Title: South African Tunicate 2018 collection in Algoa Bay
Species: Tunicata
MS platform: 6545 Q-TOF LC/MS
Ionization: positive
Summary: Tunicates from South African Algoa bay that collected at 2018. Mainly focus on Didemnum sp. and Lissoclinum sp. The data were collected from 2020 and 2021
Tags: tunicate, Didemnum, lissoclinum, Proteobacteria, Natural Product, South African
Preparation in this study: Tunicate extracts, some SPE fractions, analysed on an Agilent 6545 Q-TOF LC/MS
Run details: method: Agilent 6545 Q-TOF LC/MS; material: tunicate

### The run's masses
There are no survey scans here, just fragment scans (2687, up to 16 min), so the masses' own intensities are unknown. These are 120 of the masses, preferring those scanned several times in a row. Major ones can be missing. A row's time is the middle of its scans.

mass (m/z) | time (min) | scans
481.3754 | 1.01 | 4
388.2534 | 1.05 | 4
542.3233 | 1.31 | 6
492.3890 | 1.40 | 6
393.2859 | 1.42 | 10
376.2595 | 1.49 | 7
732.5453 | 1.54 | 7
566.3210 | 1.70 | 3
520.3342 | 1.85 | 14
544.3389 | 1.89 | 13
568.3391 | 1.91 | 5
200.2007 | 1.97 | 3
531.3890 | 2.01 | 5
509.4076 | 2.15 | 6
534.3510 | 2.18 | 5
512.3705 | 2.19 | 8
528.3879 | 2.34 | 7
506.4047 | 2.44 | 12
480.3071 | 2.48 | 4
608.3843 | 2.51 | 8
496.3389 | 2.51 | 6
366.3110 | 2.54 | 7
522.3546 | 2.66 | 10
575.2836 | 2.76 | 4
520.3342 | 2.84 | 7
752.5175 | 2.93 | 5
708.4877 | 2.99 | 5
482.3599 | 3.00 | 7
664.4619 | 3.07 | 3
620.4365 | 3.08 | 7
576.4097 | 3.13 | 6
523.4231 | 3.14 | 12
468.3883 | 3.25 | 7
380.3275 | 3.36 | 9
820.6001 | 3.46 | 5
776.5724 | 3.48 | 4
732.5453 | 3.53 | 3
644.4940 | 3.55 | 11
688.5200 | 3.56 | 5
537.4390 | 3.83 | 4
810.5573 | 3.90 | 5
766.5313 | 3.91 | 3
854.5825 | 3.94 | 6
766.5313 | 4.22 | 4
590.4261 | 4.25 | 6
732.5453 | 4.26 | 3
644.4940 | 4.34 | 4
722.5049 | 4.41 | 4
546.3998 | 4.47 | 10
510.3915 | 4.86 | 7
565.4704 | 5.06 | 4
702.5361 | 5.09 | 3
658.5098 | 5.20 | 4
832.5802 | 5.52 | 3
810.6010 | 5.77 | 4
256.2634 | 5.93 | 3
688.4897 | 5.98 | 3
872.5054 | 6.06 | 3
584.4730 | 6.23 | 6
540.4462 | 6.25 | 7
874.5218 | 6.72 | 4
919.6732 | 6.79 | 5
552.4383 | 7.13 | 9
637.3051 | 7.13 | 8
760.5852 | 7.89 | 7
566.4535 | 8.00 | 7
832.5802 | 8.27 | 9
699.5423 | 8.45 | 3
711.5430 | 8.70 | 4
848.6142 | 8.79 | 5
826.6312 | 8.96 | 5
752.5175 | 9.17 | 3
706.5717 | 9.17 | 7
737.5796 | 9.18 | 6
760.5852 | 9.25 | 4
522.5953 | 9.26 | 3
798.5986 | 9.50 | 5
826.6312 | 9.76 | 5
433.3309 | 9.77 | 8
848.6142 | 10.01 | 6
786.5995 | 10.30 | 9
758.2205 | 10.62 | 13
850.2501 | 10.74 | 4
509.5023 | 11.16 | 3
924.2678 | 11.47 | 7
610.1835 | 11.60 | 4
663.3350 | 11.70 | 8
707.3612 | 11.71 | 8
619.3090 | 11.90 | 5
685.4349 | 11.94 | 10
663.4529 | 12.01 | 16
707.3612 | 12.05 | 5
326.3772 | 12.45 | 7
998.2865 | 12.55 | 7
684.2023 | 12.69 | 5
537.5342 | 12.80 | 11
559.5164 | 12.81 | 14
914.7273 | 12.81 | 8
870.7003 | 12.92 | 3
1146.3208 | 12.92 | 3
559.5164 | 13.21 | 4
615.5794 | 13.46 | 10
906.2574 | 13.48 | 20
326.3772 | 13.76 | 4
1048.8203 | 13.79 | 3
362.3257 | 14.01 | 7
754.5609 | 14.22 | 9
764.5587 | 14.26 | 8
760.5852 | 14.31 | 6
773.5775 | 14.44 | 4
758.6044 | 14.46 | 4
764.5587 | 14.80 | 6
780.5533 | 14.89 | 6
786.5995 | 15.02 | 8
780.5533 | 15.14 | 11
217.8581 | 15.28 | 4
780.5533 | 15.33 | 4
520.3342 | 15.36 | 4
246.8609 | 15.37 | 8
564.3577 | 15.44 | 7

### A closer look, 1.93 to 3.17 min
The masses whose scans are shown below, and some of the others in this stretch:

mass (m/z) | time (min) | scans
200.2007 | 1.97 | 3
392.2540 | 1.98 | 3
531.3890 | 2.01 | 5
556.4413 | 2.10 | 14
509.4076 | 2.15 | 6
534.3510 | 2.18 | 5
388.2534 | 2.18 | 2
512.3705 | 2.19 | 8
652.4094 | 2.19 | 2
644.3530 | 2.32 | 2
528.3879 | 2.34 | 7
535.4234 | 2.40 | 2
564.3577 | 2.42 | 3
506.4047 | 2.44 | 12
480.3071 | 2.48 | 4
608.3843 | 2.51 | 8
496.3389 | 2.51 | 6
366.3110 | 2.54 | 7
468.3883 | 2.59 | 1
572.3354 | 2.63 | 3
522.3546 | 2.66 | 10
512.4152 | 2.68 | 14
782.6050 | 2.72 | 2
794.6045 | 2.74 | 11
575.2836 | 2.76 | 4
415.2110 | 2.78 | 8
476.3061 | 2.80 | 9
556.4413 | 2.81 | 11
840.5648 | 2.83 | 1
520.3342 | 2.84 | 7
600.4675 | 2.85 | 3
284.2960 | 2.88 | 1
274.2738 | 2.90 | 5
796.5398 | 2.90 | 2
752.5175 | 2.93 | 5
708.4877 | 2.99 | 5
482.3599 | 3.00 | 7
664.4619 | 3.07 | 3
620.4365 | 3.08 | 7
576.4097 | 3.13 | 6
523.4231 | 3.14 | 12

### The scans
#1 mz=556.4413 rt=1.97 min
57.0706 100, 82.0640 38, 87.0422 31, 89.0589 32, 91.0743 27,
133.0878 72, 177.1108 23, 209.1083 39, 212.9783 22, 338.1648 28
Composition C28H62NO9+; not identified further. Likely class: Organooxygen compounds.
Fragment ions:
m/z 91.0743 C4H11O2+
m/z 89.0589 C4H9O2+
m/z 57.0706 C4H9+

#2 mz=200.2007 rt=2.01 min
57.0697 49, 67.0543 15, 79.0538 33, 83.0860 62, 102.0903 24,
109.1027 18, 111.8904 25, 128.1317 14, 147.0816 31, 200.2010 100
Likely formula C12H25NO ([M+H]+, ion C12H26NO+).
Structure candidates for C12H25NO [M+H]+, most likely first:
Dodecanamide, CCCCCCCCCCCC(N)=O (15%)
N-[(2,2-dimethyloxan-4-yl)methyl]-2-methylpropan-1-amine, CC(C)CNCC1CCOC(C)(C)C1 (4%)
3-(dimethylamino)-2,2-diethyl-4,4-dimethylcyclobutan-1-ol, CCC1(CC)C(O)C(C)(C)C1N(C)C (4%)
not listed (77%)
Fragment ions:
m/z 200.2010 C12H26NO+ precursor
m/z 102.0903 C5H12NO+ loss of C7H14
m/z 83.0860 C6H11+ loss of C6H15NO
m/z 79.0538 C6H7+
m/z 67.0543 C5H7+
m/z 57.0697 C4H9+ loss of C8H17NO

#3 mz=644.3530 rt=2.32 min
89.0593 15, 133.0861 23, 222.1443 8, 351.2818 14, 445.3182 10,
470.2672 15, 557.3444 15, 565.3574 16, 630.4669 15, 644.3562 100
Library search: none. No formula scored well. Low-mass fragments fit 133.0861 C6H13O3+, 89.0593 C4H9O2+. Possible markers: 133.0861 (polyethylene glycol unit), 89.0593 (polyethylene glycol unit).

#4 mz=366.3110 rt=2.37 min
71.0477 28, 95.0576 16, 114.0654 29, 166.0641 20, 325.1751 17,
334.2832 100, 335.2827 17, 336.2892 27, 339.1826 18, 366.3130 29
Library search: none. Ranked ion formulas (unconfirmed): C21H40N3O2+, score 0.30. Neutral losses: CH4O to 334.2832. Low-mass fragments fit 114.0654 C4H8N3O+.

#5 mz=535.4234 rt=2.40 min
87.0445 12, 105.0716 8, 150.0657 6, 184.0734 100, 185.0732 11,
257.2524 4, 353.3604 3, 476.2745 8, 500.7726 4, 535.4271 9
Ion formula probably C28H60N2O5P+.
Fragment ions:
m/z 535.4271 C28H60N2O5P+ precursor
m/z 87.0445 C4H7O2+

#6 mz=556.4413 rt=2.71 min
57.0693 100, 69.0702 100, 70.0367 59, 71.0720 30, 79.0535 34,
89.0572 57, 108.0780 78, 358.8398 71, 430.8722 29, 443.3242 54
Likely Octaethylene glycol monododecyl ether, CCCCCCCCCCCCOCCOCCOCCOCCOCCOCCOCCOCCO or a close isomer (C28H58O9, [M+NH4]+). Much of the strong signal is not assigned to this ion.

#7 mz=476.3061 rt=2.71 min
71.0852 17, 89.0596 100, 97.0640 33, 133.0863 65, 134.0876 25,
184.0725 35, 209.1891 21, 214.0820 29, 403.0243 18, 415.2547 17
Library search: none. No formula scored well. Low-mass fragments fit 133.0863 C6H13O3+, 89.0596 C4H9O2+, 71.0852 C5H11+. Possible markers: 133.0863 (polyethylene glycol unit), 89.0596 (polyethylene glycol unit).

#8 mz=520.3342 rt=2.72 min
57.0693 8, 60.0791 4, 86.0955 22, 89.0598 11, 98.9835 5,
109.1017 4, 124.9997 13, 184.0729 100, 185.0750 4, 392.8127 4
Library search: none. No formula scored well. Low-mass fragments fit 89.0598 C4H9O2+, 86.0955 C5H12N+, 57.0693 C4H9+.

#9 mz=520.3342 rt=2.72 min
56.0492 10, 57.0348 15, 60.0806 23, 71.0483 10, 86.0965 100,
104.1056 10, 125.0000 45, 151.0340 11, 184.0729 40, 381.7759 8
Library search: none. No formula scored well. Low-mass fragments fit 86.0965 C5H12N+, 60.0806 C3H10N+, 56.0492 C3H6N+.

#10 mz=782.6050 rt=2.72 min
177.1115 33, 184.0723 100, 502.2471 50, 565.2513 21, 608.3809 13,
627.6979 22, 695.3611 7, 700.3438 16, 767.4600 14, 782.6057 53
Ion formula probably C45H85NO7P+.

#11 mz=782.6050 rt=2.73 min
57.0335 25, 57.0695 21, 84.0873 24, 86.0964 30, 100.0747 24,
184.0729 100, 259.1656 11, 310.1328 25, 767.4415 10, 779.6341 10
Ion formula probably C45H85NO7P+.
Fragment ions:
m/z 310.1328 C16H23O4P+•
m/z 100.0747 C5H10NO+
m/z 86.0964 C5H12N+
m/z 57.0695 C4H9+
m/z 57.0335 C3H5O+

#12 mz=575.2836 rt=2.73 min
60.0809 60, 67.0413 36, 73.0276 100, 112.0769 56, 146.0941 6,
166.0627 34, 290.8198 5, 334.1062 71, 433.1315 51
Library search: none. No formula scored well. Low-mass fragments fit 73.0276 C3H5O2+, 60.0809 C3H10N+.

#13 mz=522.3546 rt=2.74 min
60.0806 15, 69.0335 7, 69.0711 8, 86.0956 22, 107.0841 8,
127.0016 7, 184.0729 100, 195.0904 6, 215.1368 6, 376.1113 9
Composition C26H53NO7P+; not identified further. This scan alone may not settle the call.
Fragment ions:
m/z 127.0016 C5H3O4+
m/z 86.0956 C5H12N+
m/z 69.0335 C4H5O+
m/z 60.0806 C3H10N+

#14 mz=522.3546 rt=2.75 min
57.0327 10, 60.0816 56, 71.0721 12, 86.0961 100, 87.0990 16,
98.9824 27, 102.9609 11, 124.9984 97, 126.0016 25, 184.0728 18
Composition C26H53NO7P+; not identified further. Likely class: Glycerophospholipids. This scan alone may not settle the call.
Fragment ions:
m/z 86.0961 C5H12N+
m/z 60.0816 C3H10N+
m/z 57.0327 C3H5O+

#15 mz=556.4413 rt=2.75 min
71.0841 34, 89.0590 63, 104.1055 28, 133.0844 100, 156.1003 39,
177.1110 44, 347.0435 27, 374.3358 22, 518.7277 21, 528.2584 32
Likely formula C28H58O9 ([M+NH4]+, ion C28H62NO9+). Much of the strong signal is not assigned to this ion.

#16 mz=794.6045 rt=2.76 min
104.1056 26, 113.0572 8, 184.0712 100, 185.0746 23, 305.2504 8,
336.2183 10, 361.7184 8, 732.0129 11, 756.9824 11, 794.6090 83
Composition C46H85NO7P+; not identified further.

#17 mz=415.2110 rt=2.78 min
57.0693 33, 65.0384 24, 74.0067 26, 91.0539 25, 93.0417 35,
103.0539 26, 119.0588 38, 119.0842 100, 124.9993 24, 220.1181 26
Composition C24H31O6+; not identified further. This scan alone may not settle the call.

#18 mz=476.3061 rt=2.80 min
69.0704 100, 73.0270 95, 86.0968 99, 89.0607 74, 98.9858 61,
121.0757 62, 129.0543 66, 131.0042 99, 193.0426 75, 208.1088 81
Ion formula probably C20H46NO11+. This scan alone may not settle the call.

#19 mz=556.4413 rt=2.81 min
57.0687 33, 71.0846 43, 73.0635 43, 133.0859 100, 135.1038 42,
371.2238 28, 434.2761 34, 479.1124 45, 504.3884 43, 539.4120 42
Ion formula probably C28H62NO9+.

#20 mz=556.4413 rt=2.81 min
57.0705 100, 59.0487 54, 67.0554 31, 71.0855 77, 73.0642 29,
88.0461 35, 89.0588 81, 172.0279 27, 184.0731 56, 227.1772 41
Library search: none. No formula scored well. Low-mass fragments fit 89.0588 C4H9O2+, 71.0855 C5H11+, 59.0487 C3H7O+, 57.0705 C4H9+. Possible markers: 89.0588 (polyethylene glycol unit).

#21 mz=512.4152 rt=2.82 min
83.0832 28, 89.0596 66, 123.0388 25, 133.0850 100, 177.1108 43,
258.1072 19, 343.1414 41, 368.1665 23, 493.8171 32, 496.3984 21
Likely formula C26H54O8 ([M+NH4]+, ion C26H58NO8+).

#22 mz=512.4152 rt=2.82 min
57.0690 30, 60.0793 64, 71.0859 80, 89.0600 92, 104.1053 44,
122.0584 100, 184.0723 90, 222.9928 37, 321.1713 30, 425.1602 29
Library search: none. No formula scored well. Low-mass fragments fit 89.0600 C4H9O2+, 71.0859 C5H11+, 57.0690 C4H9+. Possible markers: 89.0600 (polyethylene glycol unit).

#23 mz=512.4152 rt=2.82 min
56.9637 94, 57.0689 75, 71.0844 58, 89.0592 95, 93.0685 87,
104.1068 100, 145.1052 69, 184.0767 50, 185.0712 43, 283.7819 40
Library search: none. No formula scored well. Low-mass fragments fit 104.1068 C5H14NO+, 89.0592 C4H9O2+. Possible markers: 104.1068 (choline), 89.0592 (polyethylene glycol unit).

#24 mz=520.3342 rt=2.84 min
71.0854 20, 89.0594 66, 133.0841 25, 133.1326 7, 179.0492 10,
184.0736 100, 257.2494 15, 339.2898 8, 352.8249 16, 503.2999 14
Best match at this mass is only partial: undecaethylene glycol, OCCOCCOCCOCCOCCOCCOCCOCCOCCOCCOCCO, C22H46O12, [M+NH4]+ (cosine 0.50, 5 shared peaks). No formula scored well. Low-mass fragments fit 133.1326 C6H17N2O+, 89.0594 C4H9O2+, 71.0854 C5H11+. Possible markers: 89.0594 (polyethylene glycol unit).

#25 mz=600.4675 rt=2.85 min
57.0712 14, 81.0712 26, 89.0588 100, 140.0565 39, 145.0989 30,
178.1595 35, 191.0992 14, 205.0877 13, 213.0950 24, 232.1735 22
Ion formula probably C30H66NO10+.

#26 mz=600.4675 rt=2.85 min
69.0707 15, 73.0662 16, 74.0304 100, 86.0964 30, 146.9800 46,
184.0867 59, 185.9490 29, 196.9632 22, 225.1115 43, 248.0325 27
Composition C30H66NO10+; not identified further. This scan alone may not settle the call.

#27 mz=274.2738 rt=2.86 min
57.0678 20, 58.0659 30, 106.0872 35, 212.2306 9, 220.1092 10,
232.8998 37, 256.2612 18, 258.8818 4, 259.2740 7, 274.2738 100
Likely formula C16H35NO2 ([M+H]+, ion C16H36NO2+).

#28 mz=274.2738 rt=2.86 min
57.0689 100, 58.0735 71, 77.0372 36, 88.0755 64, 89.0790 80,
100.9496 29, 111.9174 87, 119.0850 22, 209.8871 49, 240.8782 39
Ion formula probably C16H36NO2+. Much of the strong signal is not assigned to this ion.

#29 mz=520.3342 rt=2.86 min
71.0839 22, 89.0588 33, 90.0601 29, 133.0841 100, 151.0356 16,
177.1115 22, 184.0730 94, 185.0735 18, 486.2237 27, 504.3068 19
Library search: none. No formula scored well. Low-mass fragments fit 89.0588 C4H9O2+. Possible markers: 89.0588 (polyethylene glycol unit).

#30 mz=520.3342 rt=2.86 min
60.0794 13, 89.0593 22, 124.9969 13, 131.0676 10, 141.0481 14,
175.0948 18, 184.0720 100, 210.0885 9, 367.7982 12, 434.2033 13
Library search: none. No formula scored well. Low-mass fragments fit 89.0593 C4H9O2+. Possible markers: 89.0593 (polyethylene glycol unit).

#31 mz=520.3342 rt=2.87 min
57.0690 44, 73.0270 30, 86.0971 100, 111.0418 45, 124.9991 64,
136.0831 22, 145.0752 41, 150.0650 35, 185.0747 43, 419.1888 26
Composition C22H50NO12+; not identified further. This scan alone may not settle the call. Much of the strong signal is not assigned to this ion.

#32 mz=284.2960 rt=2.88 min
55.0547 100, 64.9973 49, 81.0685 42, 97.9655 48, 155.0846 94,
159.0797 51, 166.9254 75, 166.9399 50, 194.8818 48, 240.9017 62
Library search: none. No formula scored well. Low-mass fragments fit 55.0547 C4H7+.

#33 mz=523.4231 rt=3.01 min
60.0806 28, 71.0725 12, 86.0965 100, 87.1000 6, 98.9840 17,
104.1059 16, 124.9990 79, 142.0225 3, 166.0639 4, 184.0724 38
Ion formula probably C27H60N2O5P+.
Fragment ions:
m/z 104.1059 C5H14NO+
m/z 98.9840 H4O4P+
m/z 86.0965 C5H12N+
m/z 60.0806 C3H10N+

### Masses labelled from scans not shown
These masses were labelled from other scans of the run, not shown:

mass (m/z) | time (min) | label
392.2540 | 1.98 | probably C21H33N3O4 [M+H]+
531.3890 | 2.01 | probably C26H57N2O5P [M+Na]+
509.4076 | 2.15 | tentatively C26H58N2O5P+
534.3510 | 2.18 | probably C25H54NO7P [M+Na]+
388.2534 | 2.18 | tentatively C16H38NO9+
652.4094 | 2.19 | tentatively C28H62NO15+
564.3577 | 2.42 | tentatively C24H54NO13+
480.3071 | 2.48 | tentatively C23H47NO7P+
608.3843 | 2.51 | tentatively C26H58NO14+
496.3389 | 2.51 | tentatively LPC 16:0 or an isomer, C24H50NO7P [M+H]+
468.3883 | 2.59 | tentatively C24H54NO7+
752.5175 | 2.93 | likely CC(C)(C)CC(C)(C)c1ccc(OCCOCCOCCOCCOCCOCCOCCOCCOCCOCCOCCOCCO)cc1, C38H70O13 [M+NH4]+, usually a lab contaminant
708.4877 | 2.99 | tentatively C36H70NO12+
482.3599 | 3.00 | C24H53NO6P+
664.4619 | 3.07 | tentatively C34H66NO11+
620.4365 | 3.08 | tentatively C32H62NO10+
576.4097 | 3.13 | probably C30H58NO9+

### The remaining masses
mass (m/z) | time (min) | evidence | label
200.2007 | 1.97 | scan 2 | probably C12H25NO [M+H]+
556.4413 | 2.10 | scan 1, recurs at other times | C28H62NO9+ (perhaps background, or a peak's tail)
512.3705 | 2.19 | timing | probably [M+H]+ of the molecule that gives 534.3510 (C25H54NO7P)
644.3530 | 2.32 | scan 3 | no label
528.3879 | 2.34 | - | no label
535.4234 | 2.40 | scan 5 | tentatively C28H60N2O5P+
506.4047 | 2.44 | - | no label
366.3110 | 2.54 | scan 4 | no label
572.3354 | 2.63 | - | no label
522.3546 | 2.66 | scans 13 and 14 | probably C26H53NO7P+
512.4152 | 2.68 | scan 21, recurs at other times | probably C26H54O8 [M+NH4]+ (perhaps background, or a peak's tail)
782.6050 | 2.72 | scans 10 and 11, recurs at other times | tentatively C45H85NO7P+ (perhaps background, or a peak's tail)
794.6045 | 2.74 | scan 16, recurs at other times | probably C46H85NO7P+ (perhaps background, or a peak's tail)
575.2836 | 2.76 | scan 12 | no label
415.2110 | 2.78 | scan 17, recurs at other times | probably C24H31O6+ (perhaps background, or a peak's tail)
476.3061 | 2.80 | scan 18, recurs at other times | tentatively C20H46NO11+ (perhaps background, or a peak's tail)
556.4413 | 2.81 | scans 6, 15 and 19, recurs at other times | likely Octaethylene glycol monododecyl ether or an isomer, C28H58O9 [M+NH4]+ (the spectrum may be mixed), usually a lab contaminant (perhaps background, or a peak's tail)
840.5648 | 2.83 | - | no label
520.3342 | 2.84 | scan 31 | probably C22H50NO12+ (the spectrum may be mixed)
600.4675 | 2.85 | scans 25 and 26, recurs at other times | tentatively C30H66NO10+ (perhaps background, or a peak's tail)
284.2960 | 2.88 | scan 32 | no label
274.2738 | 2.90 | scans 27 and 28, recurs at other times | probably C16H35NO2 [M+H]+ (perhaps background, or a peak's tail)
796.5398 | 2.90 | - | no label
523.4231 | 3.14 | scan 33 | tentatively C27H60N2O5P+

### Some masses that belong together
- At 2.18 min, 2 masses probably come from one molecule, C25H54NO7P: 534.3510 [M+Na]+ and 512.3705 [M+H]+.